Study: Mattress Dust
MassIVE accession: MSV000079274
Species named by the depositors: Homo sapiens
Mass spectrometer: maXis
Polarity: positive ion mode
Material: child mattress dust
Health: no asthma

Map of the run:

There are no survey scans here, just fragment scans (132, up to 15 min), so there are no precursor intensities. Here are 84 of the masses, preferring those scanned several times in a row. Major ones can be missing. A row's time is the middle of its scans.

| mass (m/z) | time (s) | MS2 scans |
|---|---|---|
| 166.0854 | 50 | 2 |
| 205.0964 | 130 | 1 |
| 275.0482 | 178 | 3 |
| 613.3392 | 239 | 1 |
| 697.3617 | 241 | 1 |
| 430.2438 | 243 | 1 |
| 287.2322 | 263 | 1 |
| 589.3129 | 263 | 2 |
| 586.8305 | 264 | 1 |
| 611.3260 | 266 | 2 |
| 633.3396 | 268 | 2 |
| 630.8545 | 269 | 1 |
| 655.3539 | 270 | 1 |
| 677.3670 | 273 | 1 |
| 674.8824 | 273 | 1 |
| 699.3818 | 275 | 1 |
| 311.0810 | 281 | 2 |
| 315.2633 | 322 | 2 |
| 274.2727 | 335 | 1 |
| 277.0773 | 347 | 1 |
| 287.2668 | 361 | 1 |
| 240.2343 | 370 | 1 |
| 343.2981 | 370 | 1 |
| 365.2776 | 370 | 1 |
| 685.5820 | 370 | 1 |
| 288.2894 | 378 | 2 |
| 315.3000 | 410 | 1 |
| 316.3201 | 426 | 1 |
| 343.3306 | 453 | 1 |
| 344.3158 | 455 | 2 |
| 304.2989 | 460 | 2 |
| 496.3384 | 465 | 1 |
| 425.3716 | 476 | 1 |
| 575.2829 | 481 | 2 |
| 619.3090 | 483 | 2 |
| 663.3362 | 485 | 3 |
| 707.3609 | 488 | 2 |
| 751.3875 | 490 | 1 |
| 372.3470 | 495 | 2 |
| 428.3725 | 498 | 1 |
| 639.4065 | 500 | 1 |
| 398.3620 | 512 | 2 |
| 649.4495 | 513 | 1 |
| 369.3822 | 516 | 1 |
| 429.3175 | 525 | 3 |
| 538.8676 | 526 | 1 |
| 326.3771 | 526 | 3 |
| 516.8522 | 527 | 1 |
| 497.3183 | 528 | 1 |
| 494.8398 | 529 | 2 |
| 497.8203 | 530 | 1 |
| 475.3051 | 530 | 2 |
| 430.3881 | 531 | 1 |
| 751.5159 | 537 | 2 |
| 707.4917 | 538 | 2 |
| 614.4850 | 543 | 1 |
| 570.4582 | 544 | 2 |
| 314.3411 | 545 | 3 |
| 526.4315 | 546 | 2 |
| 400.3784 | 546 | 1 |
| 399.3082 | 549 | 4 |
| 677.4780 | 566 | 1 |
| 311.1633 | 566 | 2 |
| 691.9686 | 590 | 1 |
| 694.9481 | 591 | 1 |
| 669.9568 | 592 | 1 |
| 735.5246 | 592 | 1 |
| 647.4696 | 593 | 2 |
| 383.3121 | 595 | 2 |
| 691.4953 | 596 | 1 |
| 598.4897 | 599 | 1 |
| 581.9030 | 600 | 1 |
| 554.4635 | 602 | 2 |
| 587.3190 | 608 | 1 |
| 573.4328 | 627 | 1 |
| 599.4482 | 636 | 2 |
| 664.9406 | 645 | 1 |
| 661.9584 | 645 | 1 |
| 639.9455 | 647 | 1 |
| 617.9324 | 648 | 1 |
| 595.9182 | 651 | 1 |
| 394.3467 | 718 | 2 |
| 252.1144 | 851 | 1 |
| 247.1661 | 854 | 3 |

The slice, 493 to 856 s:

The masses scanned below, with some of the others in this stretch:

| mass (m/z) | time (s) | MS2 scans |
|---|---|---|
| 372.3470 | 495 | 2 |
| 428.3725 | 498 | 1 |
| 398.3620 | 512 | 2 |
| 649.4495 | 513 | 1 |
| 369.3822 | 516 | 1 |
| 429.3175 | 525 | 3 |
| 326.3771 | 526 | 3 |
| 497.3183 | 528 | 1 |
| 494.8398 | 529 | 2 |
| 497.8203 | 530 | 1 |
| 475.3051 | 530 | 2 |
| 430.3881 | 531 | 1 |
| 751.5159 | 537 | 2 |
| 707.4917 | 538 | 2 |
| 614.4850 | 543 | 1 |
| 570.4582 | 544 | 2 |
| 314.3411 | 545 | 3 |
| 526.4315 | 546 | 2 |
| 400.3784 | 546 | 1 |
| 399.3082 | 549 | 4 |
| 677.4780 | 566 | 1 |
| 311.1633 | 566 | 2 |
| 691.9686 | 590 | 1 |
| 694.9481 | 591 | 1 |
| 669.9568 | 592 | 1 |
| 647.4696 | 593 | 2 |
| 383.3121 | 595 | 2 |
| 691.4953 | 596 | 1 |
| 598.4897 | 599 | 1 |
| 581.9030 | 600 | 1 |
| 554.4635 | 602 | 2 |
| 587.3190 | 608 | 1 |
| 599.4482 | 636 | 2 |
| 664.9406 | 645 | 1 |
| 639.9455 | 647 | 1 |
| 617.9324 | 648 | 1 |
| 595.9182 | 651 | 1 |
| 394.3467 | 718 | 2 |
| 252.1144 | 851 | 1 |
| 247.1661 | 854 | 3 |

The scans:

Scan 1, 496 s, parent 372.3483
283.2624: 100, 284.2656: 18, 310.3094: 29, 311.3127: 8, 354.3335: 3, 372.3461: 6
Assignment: C22H46NO3+; most likely C22H45NO3 as [M+H]+. No structure assigned. Confidence 0.82.
Peak formulas, by exact mass: 372.3461: C22H46NO3+ precursor | 310.3094: C20H40NO+ loss of C2H6O2 | 283.2624: C18H35O2+ loss of C4H11NO
Ranked candidates for C22H46NO3 [M]+: 2-hexadecanoyloxyethyl-(2-hydroxyethyl)-dimethylazanium, CCCCCCCCCCCCCCCC(=O)OCC[N+](C)(C)CCO (11%) | none of these (89%)

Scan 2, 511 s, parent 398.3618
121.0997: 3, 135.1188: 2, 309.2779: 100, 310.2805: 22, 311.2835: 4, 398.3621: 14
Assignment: Tentatively CCCCCCCCC=CCCCCCCCC(=O)OCC[N+](C)(C)CCO or a related isomer (C24H48NO3, [M]+). Confidence 0.58.
Peak formulas, by exact mass: 398.3621: C24H48NO3+ precursor | 309.2779: C20H37O2+ loss of C4H11NO

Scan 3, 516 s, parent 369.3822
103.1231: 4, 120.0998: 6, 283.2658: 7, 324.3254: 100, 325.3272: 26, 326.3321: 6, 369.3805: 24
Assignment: Likely Stearamidopropyl dimethylamine, CCCCCCCCCCCCCCCCCC(=O)NCCCN(C)C or a close isomer (C23H48N2O, [M+H]+). Confidence 0.80.
Peak formulas, by exact mass: 369.3805: C23H49N2O+ precursor | 324.3254: C21H42NO+ loss of C2H7N | 103.1231: C5H15N2+

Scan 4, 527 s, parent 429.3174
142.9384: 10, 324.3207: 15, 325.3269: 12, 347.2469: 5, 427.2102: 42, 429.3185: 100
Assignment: Composition C22H46NaO6+; not identified further. This ion alone may not settle the call.

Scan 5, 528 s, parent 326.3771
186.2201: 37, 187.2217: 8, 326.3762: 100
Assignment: [M]+ of C22H48N: Didecyl-dimethylammonium, CCCCCCCCCC[N+](C)(C)CCCCCCCCCC, or an isomer much like it. Confidence 0.96.
Peak formulas, by exact mass: 326.3762: C22H48N+ precursor | 186.2201: C12H28N+

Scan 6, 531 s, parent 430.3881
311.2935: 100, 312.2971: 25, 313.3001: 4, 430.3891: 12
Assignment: Tentatively bis(2-hydroxyethyl)-methyl-(2-octadecanoyloxyethyl)azanium, CCCCCCCCCCCCCCCCCC(=O)OCC[N+](C)(CCO)CCO or a related isomer (C25H52NO4, [M]+). Confidence 0.62.
Peak formulas, by exact mass: 430.3891: C25H52NO4+ precursor | 311.2935: C20H39O2+

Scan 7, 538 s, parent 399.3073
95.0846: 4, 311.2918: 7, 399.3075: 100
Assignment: Tentatively 2-[2-[2-(2-tridecan-7-yloxyethoxy)ethoxy]ethoxy]ethanol, CCCCCCC(CCCCCC)OCCOCCOCCOCCO or a related isomer (C21H44O5, [M+Na]+). This ion alone may not settle the call. Confidence 0.51.
Peak formulas, by exact mass: 399.3075: C21H44NaO5+ precursor | 311.2918: C20H39O2+

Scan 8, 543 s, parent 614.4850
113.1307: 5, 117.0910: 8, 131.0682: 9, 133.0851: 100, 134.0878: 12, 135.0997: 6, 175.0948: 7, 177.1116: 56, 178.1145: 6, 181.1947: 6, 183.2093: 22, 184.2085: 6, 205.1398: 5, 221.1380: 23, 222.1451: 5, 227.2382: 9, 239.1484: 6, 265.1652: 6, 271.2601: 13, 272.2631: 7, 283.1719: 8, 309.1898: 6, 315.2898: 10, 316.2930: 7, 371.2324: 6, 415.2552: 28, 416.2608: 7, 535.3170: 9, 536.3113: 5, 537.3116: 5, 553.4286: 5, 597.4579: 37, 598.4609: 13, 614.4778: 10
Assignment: Tentatively CCCCCCCCCCCCCOCCOCCOCCOCCOCCOCCOCCOCCOCCO or a related isomer (C31H64O10, [M+NH4]+). Confidence 0.50.
Peak formulas, by exact mass: 614.4778: C31H68NO10+ precursor | 597.4579: C31H65O10+ loss of NH3 | 553.4286: C29H61O9+ loss of C2H7NO | 415.2552: C18H39O10+ | 315.2898: C19H39O3+ | 309.1898: C14H29O7+ | 271.2601: C17H35O2+ | 265.1652: C12H25O6+ | 239.1484: C10H23O6+ | 227.2382: C15H31O+ | 221.1380: C10H21O5+ | 183.2093: C13H27+ | 181.1947: C13H25+ | 177.1116: C8H17O4+ | 175.0948: C8H15O4+ | 135.0997: C6H15O3+ | 133.0851: C6H13O3+ | 117.0910: C6H13O2+ | 113.1307: C8H17+
Ranked candidates for C31H64O10 [M+NH4]+: CCCCCCCCCCCCCOCCOCCOCCOCCOCCOCCOCCOCCOCCO (37%) | CC(C)CCCCCCCCCCOCCOCCOCCOCCOCCOCCOCCOCCOCCO (6%) | CCCCCCCCCCC(C)COCCOCCOCCOCCOCCOCCOCCOCCOCCO (4%) | none of these (53%)

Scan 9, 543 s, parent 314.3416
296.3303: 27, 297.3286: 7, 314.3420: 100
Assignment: C20H44NO+; most likely C20H43NO as [M+H]+. No structure assigned. Confidence 0.98.
Peak formulas, by exact mass: 314.3420: C20H44NO+ precursor | 296.3303: C20H42N+ loss of H2O

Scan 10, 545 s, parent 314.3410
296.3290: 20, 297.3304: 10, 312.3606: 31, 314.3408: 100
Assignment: Tentative composition C20H44NO+.

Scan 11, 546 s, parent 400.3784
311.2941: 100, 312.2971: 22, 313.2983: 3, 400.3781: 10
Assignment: Tentatively 2-hydroxyethyl-dimethyl-(2-octadecanoyloxyethyl)azanium, CCCCCCCCCCCCCCCCCC(=O)OCC[N+](C)(C)CCO or a related isomer (C24H50NO3, [M]+). Confidence 0.59.
Peak formulas, by exact mass: 400.3781: C24H50NO3+ precursor | 311.2941: C20H39O2+ loss of C4H11NO

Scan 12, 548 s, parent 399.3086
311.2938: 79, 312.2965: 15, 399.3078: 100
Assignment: Tentatively 2-[2-[2-(2-tridecan-7-yloxyethoxy)ethoxy]ethoxy]ethanol, CCCCCCC(CCCCCC)OCCOCCOCCOCCO or a related isomer (C21H44O5, [M+Na]+). This ion alone may not settle the call. Confidence 0.51.
Peak formulas, by exact mass: 399.3078: C21H44NaO5+ precursor | 311.2938: C20H39O2+

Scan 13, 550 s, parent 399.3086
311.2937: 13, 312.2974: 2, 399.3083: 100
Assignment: Tentatively 2-[2-[2-(2-tridecan-7-yloxyethoxy)ethoxy]ethoxy]ethanol, CCCCCCC(CCCCCC)OCCOCCOCCOCCO or a related isomer (C21H44O5, [M+Na]+). This ion alone may not settle the call. Confidence 0.52.
Peak formulas, by exact mass: 399.3083: C21H44NaO5+ precursor | 311.2937: C20H39O2+

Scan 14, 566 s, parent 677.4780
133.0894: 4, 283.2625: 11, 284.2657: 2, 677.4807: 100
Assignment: Tentatively CCCCCCCCCCCCCCOCCOCCOCCOCCOCCOCCOCCOCCOCCOCCO or a related isomer (C34H70O11, [M+Na]+). Confidence 0.51. Likely class: Organooxygen compounds. This ion alone may not settle the call.
Peak formulas, by exact mass: 677.4807: C34H70NaO11+ precursor | 283.2625: C18H35O2+

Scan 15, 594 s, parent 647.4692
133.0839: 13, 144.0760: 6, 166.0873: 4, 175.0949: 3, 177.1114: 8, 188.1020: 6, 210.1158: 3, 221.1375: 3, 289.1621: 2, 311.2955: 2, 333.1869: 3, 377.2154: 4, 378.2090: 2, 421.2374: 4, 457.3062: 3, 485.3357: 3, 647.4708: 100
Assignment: C33H68NaO10+; most likely C33H68O10 as [M+Na]+. No structure assigned. Confidence 0.75.
Peak formulas, by exact mass: 647.4708: C33H68NaO10+ precursor | 485.3357: C23H49O10+ | 421.2374: C18H38NaO9+ | 377.2154: C16H34NaO8+ | 311.2955: C20H39O2+ | 221.1375: C10H21O5+ | 177.1114: C8H17O4+ | 175.0949: C8H15O4+
Ranked candidates for C33H68O10 [M+Na]+: CCCCCCCCCCCCCCCOCCOCCOCCOCCOCCOCCOCCOCCOCCO (39%) | CCCCCCCCCCCCCOCCOCCOCCOCCOCCOCCOCCOCCOCCOCC (12%) | CCCCCCCCCCCCOCC(C)OCC(C)OCC(C)OCCOCCOCCOCCOCCOCCO (5%) | none of these (44%)

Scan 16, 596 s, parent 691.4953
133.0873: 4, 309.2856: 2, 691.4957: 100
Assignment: C35H72NaO11+; most likely C35H72O11 as [M+Na]+. No structure assigned. This ion alone may not settle the call. Confidence 0.77.
Peak formulas, by exact mass: 691.4957: C35H72NaO11+ precursor | 133.0873: C6H13O3+

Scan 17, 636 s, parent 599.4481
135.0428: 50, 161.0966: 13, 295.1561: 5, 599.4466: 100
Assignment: C32H64NaO8+; most likely C32H64O8 as [M+Na]+. No structure assigned. This ion alone may not settle the call. Confidence 0.83.
Peak formulas, by exact mass: 599.4466: C32H64NaO8+ precursor | 161.0966: C11H13O+

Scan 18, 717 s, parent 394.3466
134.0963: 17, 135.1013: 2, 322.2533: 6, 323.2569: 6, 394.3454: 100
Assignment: Likely DODPA, CC(C)(C)CC(C)(C)c1ccc(Nc2ccc(C(C)(C)CC(C)(C)C)cc2)cc1 (C28H43N, [M+H]+). Confidence 0.71. Likely class: Benzene and substituted derivatives.
Peak formulas, by exact mass: 394.3454: C28H44N+ precursor | 322.2533: C23H32N+ loss of C5H12 | 134.0963: C9H12N+
Ranked candidates for C28H43N [M+H]+: DODPA, CC(C)(C)CC(C)(C)c1ccc(Nc2ccc(C(C)(C)CC(C)(C)C)cc2)cc1 (71%) | CCCCCC(C)(C)c1ccc(Nc2ccc(C(C)(C)CCCCC)cc2)cc1 (12%) | CCC(C)(C)C(C)(C)c1ccc(Nc2ccc(C(C)(C)C(C)(C)CC)cc2)cc1 (4%) | none of these (13%)

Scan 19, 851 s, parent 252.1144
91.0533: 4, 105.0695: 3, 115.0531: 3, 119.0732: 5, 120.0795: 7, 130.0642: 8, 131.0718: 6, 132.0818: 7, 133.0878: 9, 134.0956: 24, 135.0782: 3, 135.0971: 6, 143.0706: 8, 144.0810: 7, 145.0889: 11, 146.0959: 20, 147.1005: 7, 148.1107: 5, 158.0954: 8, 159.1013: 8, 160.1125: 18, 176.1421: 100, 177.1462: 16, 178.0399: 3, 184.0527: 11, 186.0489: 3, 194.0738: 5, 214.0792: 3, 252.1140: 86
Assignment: Candidate ion formulas, none certain: C14H19ClNO+ 0.30. Precursor loses C5H8 to 184.0527.

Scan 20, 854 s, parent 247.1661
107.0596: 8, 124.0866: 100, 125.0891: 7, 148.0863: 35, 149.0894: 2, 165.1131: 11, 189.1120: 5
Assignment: Tentative composition C12H19N6+. Confidence 0.74.
Peak formulas, by exact mass: 189.1120: C10H13N4+ loss of C2H6N2 | 165.1131: C8H13N4+ loss of C4H6N2 | 148.0863: C8H10N3+ loss of C4H9N3 | 124.0866: C6H10N3+ | 107.0596: C6H7N2+

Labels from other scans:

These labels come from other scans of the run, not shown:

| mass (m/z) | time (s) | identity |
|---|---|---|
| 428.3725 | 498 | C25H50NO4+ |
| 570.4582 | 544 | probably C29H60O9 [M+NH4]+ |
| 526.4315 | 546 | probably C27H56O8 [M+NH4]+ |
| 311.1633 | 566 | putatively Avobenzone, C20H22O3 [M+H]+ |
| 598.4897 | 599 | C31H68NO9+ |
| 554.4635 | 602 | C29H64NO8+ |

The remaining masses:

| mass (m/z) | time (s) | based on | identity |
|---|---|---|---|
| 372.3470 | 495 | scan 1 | probably C22H45NO3 [M+H]+ |
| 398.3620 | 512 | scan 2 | tentatively CCCCCCCCC=CCCCCCCCC(=O)OCC[N+](C)(C)CCO or an isomer, C24H48NO3 [M]+, usually a lab contaminant |
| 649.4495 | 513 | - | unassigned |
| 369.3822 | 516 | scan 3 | likely Stearamidopropyl dimethylamine or an isomer, C23H48N2O [M+H]+, usually a lab contaminant |
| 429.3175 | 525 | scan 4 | probably C22H46NaO6+ |
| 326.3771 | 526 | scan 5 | Didecyl-dimethylammonium or an isomer, C22H48N [M]+, usually a lab contaminant |
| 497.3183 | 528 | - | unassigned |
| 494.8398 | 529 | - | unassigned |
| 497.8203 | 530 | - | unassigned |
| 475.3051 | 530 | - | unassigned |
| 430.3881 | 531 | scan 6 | tentatively bis(2-hydroxyethyl)-methyl-(2-octadecanoyloxyethyl)azanium or an isomer, C25H52NO4 [M]+, usually a lab contaminant |
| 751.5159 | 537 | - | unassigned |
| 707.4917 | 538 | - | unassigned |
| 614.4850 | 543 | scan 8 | tentatively CCCCCCCCCCCCCOCCOCCOCCOCCOCCOCCOCCOCCOCCO or an isomer, C31H64O10 [M+NH4]+, usually a lab contaminant |
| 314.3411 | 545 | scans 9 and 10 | probably C20H43NO [M+H]+ |
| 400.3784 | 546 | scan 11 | tentatively 2-hydroxyethyl-dimethyl-(2-octadecanoyloxyethyl)azanium or an isomer, C24H50NO3 [M]+, usually a lab contaminant |
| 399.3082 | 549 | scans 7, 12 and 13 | tentatively 2-[2-[2-(2-tridecan-7-yloxyethoxy)ethoxy]ethoxy]ethanol or an isomer, C21H44O5 [M+Na]+, usually a lab contaminant |
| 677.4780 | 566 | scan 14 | tentatively CCCCCCCCCCCCCCOCCOCCOCCOCCOCCOCCOCCOCCOCCOCCO or an isomer, C34H70O11 [M+Na]+, usually a lab contaminant |
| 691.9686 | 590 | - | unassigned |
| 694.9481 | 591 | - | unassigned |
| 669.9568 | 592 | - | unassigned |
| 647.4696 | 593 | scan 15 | probably C33H68O10 [M+Na]+ |
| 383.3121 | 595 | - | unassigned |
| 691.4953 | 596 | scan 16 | probably C35H72O11 [M+Na]+ |
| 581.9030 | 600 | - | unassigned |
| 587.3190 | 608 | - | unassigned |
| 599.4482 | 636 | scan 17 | probably C32H64O8 [M+Na]+ |
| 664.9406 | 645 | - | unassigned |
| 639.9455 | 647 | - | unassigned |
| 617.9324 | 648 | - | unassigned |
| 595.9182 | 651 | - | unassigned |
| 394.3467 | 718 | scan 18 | likely DODPA, C28H43N [M+H]+, usually a lab contaminant |
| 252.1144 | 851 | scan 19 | unassigned |
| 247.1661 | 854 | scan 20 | tentatively C12H19N6+ |